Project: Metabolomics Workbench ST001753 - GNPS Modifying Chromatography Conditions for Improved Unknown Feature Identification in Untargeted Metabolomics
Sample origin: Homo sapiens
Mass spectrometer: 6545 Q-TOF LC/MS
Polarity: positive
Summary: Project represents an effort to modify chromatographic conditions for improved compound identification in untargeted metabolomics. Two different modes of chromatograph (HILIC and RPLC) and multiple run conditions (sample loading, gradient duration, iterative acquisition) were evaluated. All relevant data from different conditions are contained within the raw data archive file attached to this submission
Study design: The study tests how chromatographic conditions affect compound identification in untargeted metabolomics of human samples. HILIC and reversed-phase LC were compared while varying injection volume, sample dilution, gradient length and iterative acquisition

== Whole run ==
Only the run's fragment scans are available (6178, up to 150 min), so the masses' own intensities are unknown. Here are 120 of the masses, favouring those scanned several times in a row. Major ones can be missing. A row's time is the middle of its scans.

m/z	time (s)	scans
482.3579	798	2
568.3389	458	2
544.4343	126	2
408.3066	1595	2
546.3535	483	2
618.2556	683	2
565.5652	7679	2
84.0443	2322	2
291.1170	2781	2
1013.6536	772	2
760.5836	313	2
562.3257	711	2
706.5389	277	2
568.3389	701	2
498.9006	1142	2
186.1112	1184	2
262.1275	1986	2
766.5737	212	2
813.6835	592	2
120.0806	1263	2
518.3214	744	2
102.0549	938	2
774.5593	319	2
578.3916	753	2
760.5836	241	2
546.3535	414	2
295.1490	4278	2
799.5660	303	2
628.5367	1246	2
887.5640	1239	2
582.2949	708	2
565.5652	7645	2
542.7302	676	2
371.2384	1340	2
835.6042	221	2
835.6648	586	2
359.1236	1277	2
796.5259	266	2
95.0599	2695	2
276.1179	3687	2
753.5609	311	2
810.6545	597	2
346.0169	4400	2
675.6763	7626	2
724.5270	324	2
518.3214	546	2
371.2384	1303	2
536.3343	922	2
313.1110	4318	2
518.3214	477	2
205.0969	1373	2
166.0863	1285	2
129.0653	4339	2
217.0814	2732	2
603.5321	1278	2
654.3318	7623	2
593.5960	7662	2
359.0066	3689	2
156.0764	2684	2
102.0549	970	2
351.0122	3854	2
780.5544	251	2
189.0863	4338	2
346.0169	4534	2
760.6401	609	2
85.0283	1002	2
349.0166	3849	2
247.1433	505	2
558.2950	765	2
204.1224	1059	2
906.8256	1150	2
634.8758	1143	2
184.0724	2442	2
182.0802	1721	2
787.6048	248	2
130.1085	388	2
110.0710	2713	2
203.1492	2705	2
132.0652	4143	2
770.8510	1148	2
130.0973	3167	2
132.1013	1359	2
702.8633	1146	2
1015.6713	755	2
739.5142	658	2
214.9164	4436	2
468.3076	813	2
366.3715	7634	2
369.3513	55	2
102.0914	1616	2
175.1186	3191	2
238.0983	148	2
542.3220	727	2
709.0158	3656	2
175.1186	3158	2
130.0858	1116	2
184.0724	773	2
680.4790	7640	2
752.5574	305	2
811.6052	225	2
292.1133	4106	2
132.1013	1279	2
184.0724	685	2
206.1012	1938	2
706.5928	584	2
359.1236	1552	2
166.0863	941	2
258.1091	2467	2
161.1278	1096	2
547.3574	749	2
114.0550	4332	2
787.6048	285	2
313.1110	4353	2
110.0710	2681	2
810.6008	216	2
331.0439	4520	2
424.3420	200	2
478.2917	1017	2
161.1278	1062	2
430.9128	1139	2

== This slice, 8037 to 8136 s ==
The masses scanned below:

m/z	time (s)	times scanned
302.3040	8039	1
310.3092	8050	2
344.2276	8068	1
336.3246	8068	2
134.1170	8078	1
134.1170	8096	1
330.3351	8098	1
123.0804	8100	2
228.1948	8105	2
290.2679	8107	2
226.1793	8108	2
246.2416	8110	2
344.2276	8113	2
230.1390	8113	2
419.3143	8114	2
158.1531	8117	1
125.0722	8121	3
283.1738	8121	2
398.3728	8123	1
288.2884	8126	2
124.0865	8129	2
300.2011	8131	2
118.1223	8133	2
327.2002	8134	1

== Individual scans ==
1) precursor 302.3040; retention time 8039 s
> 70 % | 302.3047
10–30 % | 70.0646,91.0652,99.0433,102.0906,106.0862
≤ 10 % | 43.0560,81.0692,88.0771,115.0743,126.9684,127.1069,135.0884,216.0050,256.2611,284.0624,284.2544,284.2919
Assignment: C18H40NO2+; most likely C18H39NO2 as [M+H]+. No structure assigned.

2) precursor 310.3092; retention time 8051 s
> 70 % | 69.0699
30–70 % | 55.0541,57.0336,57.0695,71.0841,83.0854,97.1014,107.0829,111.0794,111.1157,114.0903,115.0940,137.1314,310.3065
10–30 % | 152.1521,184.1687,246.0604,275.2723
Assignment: Losses from the precursor: H2O + NH3 to 275.2723. Formula candidates: C20H40NO+, score 0.77. The first would be C20H39NO as [M+H]+. Under C20H40NO+: peaks explained: 275.2723 C20H35+, 184.1687 C11H22NO+, 137.1314 C10H17+, 114.0903 C6H12NO+, 111.1157 C8H15+, 111.0794 C7H11O+, 97.1014 C7H13+, 83.0854 C6H11+, 69.0699 C5H9+, 57.0695 C4H9+, 57.0336 C3H5O+, 55.0541 C4H7+. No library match.

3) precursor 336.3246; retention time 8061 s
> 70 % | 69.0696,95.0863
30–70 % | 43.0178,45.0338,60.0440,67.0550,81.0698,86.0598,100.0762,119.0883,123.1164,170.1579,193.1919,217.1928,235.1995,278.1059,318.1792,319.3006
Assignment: Composition C22H42NO+; not identified further. Estimated probability 0.93.
Annotated peaks:
- 43.0178: C2H3O+
- 45.0338: C2H5O+
- 60.0440: C2H6NO+
- 67.0550: C5H7+
- 69.0696: C5H9+
- 81.0698: C6H9+
- 86.0598: C4H8NO+
- 95.0863: C7H11+
- 100.0762: C5H10NO+
- 123.1164: C9H15+
- 319.3006: C22H39O+

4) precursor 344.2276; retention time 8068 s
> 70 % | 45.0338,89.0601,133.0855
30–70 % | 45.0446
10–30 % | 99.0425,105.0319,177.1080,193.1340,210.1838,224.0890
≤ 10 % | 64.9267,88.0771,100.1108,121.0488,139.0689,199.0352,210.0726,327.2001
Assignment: Small ions: 89.0601 C4H9O2+, 45.0338 C2H5O+. Often a marker: 89.0601 (polyethylene glycol unit); isomers are possible. No confident formula. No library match.

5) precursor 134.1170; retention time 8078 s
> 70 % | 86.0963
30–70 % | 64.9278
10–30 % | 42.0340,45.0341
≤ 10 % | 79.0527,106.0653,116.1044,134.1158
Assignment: Tentative composition C6H16NO2+. This spectrum alone may not be enough to confirm it. Estimated probability 0.84.
Annotated peaks:
- 42.0340: C2H4N+
- 45.0341: C2H5O+
- 86.0963: C5H12N+
- 134.1158: C6H16NO2+ (precursor)

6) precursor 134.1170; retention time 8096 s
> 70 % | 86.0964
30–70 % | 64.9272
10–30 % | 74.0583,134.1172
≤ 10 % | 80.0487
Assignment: Tentative composition C6H16NO2+. This spectrum alone may not be enough to confirm it. Estimated probability 0.84.
Annotated peaks:
- 86.0964: C5H12N+
- 134.1172: C6H16NO2+ (precursor)

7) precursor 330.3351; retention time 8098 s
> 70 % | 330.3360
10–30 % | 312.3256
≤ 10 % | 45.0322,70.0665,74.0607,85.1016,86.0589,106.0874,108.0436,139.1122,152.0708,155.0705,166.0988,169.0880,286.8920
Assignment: Tentative composition C20H44NO2+.

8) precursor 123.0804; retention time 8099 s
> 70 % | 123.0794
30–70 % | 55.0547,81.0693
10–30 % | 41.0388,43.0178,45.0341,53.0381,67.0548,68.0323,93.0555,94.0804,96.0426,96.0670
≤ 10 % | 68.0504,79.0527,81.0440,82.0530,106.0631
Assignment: Tentative composition C8H11O+. Estimated probability 0.89.
Annotated peaks:
- 41.0388: C3H5+
- 43.0178: C2H3O+
- 45.0341: C2H5O+
- 53.0381: C4H5+
- 55.0547: C4H7+
- 67.0548: C5H7+
- 81.0693: C6H9+
- 123.0794: C8H11O+ (precursor)

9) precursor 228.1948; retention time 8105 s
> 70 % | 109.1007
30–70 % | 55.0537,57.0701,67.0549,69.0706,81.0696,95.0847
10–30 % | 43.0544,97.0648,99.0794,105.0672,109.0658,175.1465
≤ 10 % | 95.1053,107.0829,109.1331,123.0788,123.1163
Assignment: Composition C13H26NO2+; not identified further. Estimated probability 1.00.
Annotated peaks:
- 43.0544: C3H7+
- 55.0537: C4H7+
- 57.0701: C4H9+
- 67.0549: C5H7+
- 69.0706: C5H9+
- 81.0696: C6H9+
- 95.0847: C7H11+
- 97.0648: C6H9O+
- 99.0794: C6H11O+
- 109.1007: C8H13+
- 123.1163: C9H15+

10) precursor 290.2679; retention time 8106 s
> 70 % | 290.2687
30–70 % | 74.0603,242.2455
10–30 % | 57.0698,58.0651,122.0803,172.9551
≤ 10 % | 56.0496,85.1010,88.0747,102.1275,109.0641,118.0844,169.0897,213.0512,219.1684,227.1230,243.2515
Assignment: Tentative composition C16H36NO3+. Estimated probability 0.68.
Annotated peaks:
- 56.0496: C3H6N+
- 57.0698: C4H9+
- 58.0651: C3H8N+
- 74.0603: C3H8NO+
- 85.1010: C6H13+
- 88.0747: C4H10NO+
- 102.1275: C6H16N+
- 109.0641: C7H9O+
- 122.0803: C4H12NO3+
- 290.2687: C16H36NO3+ (precursor)

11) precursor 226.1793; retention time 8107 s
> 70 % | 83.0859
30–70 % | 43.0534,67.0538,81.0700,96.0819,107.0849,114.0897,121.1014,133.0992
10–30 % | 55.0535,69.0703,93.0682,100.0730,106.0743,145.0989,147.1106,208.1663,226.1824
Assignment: Composition C13H24NO2+; not identified further. Estimated probability 0.97.
Annotated peaks:
- 43.0534: C3H7+
- 55.0535: C4H7+
- 67.0538: C5H7+
- 69.0703: C5H9+
- 81.0700: C6H9+
- 83.0859: C6H11+
- 107.0849: C8H11+
- 121.1014: C9H13+
- 226.1824: C13H24NO2+ (precursor)

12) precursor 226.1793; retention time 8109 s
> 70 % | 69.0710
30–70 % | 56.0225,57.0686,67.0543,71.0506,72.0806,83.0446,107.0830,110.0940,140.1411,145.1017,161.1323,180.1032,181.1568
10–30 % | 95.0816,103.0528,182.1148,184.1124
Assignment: Composition C13H24NO2+; not identified further.

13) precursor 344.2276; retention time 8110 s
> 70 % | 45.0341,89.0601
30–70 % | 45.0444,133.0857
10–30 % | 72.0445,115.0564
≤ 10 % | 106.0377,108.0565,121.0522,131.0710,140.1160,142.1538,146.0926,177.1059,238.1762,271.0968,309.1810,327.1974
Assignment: [M+NH4]+ of C14H30O8: heptaethylene glycol, OCCOCCOCCOCCOCCOCCOCCO. Estimated probability 0.94.
Annotated peaks:
- 45.0341: C2H5O+
- 89.0601: C4H9O2+ from *CCOCCO
- 131.0710: C6H11O3+
- 133.0857: C6H13O3+ from *CCOCCOCCO
Candidates for C14H30O8 [M+NH4]+, with the chance of each:
- heptaethylene glycol, OCCOCCOCCOCCOCCOCCOCCO 0.94
- none of these 0.06

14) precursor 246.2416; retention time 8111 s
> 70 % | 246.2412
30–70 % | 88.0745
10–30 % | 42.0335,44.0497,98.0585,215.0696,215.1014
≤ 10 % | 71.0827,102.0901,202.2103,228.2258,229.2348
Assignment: Composition C14H32NO2+; not identified further.

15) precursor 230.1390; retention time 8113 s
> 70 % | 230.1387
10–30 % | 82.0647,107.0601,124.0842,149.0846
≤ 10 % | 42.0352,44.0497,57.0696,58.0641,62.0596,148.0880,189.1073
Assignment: Tentative composition C12H16N5+. This spectrum alone may not be enough to confirm it.

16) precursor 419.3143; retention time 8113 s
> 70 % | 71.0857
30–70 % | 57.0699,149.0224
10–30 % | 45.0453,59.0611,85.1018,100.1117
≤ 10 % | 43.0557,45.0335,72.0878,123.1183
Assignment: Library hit: Bis(3,5,5-trimethylhexyl) phthalate; C26H42O4; [M+H]+; CC(CCOC(=O)c1ccccc1C(=O)OCCC(C)CC(C)(C)C)CC(C)(C)C. The spectrum does not separate it from Diisononyl phthalate (CC(C)CCCCCCOC(=O)c1ccccc1C(=O)OCCCCCCC(C)C).
Annotated peaks:
- 57.0699: C4H9+
- 71.0857: C5H11+
- 85.1018: C6H13+
- 149.0224: C8H5O3+

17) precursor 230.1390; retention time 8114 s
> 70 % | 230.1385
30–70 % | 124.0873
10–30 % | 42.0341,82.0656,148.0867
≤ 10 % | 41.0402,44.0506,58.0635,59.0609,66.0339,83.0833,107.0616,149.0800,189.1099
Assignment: Composition C12H16N5+; not identified further. Estimated probability 0.94.
Annotated peaks:
- 42.0341: C2H4N+
- 59.0609: C2H7N2+
- 66.0339: C4H4N+
- 82.0656: C5H8N+
- 124.0873: C6H10N3+
- 148.0867: C8H10N3+
- 230.1385: C12H16N5+ (precursor)

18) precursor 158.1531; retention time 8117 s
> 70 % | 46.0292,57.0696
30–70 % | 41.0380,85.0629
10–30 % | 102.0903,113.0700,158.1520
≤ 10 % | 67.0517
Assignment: C9H20NO+; most likely C9H19NO as [M+H]+. No structure assigned. Estimated probability 0.97. Likely class: Carboxylic acids and derivatives.
Annotated peaks:
- 41.0380: C3H5+
- 46.0292: CH4NO+
- 57.0696: C4H9+
- 102.0903: C5H12NO+
- 158.1520: C9H20NO+ (precursor)

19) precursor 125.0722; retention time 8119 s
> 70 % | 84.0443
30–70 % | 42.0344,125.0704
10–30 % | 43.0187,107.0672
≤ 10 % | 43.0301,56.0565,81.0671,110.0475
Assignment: Composition C6H9N2O+; not identified further. Estimated probability 0.91.
Annotated peaks:
- 42.0344: C2H4N+
- 43.0187: C2H3O+
- 84.0443: C4H6NO+
- 125.0704: C6H9N2O+ (precursor)

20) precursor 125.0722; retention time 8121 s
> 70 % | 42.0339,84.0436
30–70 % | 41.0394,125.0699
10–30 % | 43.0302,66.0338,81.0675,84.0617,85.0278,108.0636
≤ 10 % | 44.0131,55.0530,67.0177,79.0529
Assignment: Composition C6H9N2O+; not identified further. Estimated probability 0.91.
Annotated peaks:
- 41.0394: C3H5+
- 42.0339: C2H4N+
- 44.0131: CH2NO+
- 66.0338: C4H4N+
- 67.0177: C4H3O+
- 84.0436: C4H6NO+
- 125.0699: C6H9N2O+ (precursor)

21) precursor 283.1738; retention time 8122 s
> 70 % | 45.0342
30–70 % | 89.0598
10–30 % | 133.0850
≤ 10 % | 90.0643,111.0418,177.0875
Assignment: [M+H]+ of C12H26O7: Hexaethylene glycol, OCCOCCOCCOCCOCCOCCO. Estimated probability 0.95. Likely class: Organooxygen compounds.
Annotated peaks:
- 45.0342: C2H5O+
- 89.0598: C4H9O2+ from *CCOCCO
- 133.0850: C6H13O3+ from *CCOCCOCCO
Candidates for C12H26O7 [M+H]+, with the chance of each:
- Hexaethylene glycol, OCCOCCOCCOCCOCCOCCO 0.95
- none of these 0.05

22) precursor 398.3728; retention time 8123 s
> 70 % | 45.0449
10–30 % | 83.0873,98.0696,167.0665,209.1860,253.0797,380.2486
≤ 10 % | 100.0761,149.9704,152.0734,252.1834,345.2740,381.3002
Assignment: Small ions: 100.0761 C5H10NO+. Formula candidates: C23H48N3O2+, score 0.08. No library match.

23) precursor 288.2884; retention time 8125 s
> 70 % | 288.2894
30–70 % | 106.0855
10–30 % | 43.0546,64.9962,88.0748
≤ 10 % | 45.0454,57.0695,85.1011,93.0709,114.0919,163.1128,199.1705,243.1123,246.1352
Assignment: Tentative composition C17H38NO2+. Estimated probability 0.80.
Annotated peaks:
- 43.0546: C3H7+
- 57.0695: C4H9+
- 85.1011: C6H13+
- 88.0748: C4H10NO+
- 106.0855: C4H12NO2+
- 114.0919: C6H12NO+
- 288.2894: C17H38NO2+ (precursor)
Candidates for C17H34O2 [M+NH4]+, with the chance of each:
- Methyl hexadecanoate, CCCCCCCCCCCCCCCC(=O)OC 0.10
- FA 17:0, CCCCCCCCCCCCCCCCC(=O)O 0.04
- none of these 0.86

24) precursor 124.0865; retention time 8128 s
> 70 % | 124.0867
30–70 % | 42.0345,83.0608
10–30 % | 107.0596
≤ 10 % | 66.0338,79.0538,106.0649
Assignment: Composition C6H10N3+; not identified further. Estimated probability 1.00.
Annotated peaks:
- 42.0345: C2H4N+
- 66.0338: C4H4N+
- 83.0608: C4H7N2+
- 107.0596: C6H7N2+
- 124.0867: C6H10N3+ (precursor)

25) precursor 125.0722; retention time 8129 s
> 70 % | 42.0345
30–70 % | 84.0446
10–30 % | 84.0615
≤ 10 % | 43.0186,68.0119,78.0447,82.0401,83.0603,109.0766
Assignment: Composition C6H9N2O+; not identified further. Estimated probability 0.91.
Annotated peaks:
- 42.0345: C2H4N+
- 43.0186: C2H3O+
- 68.0119: C3H2NO+
- 83.0603: C4H7N2+
- 84.0446: C4H6NO+

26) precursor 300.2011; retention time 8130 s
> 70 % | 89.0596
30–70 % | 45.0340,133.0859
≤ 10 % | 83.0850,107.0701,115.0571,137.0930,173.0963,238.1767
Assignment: Likely Hexaethylene glycol, OCCOCCOCCOCCOCCOCCO (C12H26O7, [M+NH4]+). Estimated probability 0.89.
Annotated peaks:
- 45.0340: C2H5O+
- 83.0850: C6H11+
- 89.0596: C4H9O2+ from *CCOCCO
- 107.0701: C4H11O3+ from *OCCOCCO
- 133.0859: C6H13O3+ from *CCOCCOCCO
Candidates for C12H26O7 [M+NH4]+, with the chance of each:
- Hexaethylene glycol, OCCOCCOCCOCCOCCOCCO 0.89
- none of these 0.11

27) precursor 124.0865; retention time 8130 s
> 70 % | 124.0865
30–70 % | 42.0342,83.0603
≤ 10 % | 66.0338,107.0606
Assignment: Composition C6H10N3+; not identified further. Estimated probability 1.00.
Annotated peaks:
- 42.0342: C2H4N+
- 66.0338: C4H4N+
- 83.0603: C4H7N2+
- 107.0606: C6H7N2+
- 124.0865: C6H10N3+ (precursor)

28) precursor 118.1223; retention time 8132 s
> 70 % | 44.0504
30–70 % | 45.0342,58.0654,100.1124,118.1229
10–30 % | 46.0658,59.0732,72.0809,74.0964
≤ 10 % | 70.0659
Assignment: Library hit: N,N-Diethylethanolamine; C6H15NO; [M+H]+; CCN(CC)CCO.
Annotated peaks:
- 44.0504: C2H6N+
- 45.0342: C2H5O+
- 46.0658: C2H8N+
- 58.0654: C3H8N+
- 70.0659: C4H8N+
- 72.0809: C4H10N+
- 74.0964: C4H12N+
- 100.1124: C6H14N+
- 118.1229: C6H16NO+ (precursor)

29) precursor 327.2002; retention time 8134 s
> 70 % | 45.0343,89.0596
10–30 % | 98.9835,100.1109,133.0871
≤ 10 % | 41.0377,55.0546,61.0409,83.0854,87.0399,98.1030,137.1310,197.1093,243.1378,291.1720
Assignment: Tentative composition C14H31O8+. This spectrum alone may not be enough to confirm it. Estimated probability 0.61.
Annotated peaks:
- 41.0377: C3H5+
- 45.0343: C2H5O+
- 55.0546: C4H7+
- 83.0854: C6H11+
- 89.0596: C4H9O2+
Candidates for C14H30O8 [M+H]+, with the chance of each:
- heptaethylene glycol, OCCOCCOCCOCCOCCOCCOCCO 0.51
- none of these 0.49

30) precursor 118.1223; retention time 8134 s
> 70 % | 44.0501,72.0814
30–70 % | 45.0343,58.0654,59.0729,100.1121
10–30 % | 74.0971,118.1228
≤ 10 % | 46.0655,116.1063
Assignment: Putatively N,N-Diethylethanolamine (C6H15NO, [M+H]+): C(C)N(CC)CCO A positional isomer or stereoisomer could give the same spectrum.
Annotated peaks:
- 44.0501: C2H6N+
- 45.0343: C2H5O+
- 46.0655: C2H8N+
- 58.0654: C3H8N+
- 72.0814: C4H10N+
- 74.0971: C4H12N+
- 100.1121: C6H14N+
- 118.1228: C6H16NO+ (precursor)

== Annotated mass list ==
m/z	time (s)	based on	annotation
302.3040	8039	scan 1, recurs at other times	probably C18H39NO2 [M+H]+ (perhaps background, or a peak's tail)
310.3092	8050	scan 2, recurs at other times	unassigned (perhaps background, or a peak's tail)
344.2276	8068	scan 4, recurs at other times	unassigned (perhaps background, or a peak's tail)
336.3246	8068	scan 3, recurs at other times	C22H42NO+ (perhaps background, or a peak's tail)
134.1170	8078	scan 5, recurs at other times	tentatively C6H16NO2+ (perhaps background, or a peak's tail)
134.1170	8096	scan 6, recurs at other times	tentatively C6H16NO2+ (perhaps background, or a peak's tail)
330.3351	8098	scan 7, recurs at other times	tentatively C20H44NO2+ (perhaps background, or a peak's tail)
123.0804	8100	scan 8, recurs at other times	tentatively C8H11O+ (perhaps background, or a peak's tail)
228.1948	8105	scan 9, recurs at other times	C13H26NO2+ (perhaps background, or a peak's tail)
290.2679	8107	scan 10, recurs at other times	tentatively C16H36NO3+ (perhaps background, or a peak's tail)
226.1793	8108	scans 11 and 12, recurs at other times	C13H24NO2+ (perhaps background, or a peak's tail)
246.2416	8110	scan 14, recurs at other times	probably C14H32NO2+ (perhaps background, or a peak's tail)
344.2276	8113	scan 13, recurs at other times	heptaethylene glycol, C14H30O8 [M+NH4]+, usually a lab contaminant (perhaps background, or a peak's tail)
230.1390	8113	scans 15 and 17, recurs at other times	tentatively C12H16N5+ (perhaps background, or a peak's tail)
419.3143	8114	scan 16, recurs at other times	putatively Bis(3,5,5-trimethylhexyl) phthalate or an isomer, C26H42O4 [M+H]+, usually a lab contaminant (perhaps background, or a peak's tail)
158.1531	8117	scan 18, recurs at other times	probably C9H19NO [M+H]+ (perhaps background, or a peak's tail)
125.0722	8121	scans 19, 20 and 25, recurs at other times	C6H9N2O+ (perhaps background, or a peak's tail)
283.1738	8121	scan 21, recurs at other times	Hexaethylene glycol, C12H26O7 [M+H]+, usually a lab contaminant (perhaps background, or a peak's tail)
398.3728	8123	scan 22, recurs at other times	unassigned (perhaps background, or a peak's tail)
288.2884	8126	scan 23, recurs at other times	tentatively C17H38NO2+ (perhaps background, or a peak's tail)
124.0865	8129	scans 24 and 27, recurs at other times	C6H10N3+ (perhaps background, or a peak's tail)
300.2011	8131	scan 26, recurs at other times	likely Hexaethylene glycol, C12H26O7 [M+NH4]+, usually a lab contaminant (perhaps background, or a peak's tail)
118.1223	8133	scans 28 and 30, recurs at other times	putatively N,N-Diethylethanolamine, C6H15NO [M+H]+, usually a lab contaminant (perhaps background, or a peak's tail)
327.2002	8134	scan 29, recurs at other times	tentatively C14H31O8+ (perhaps background, or a peak's tail)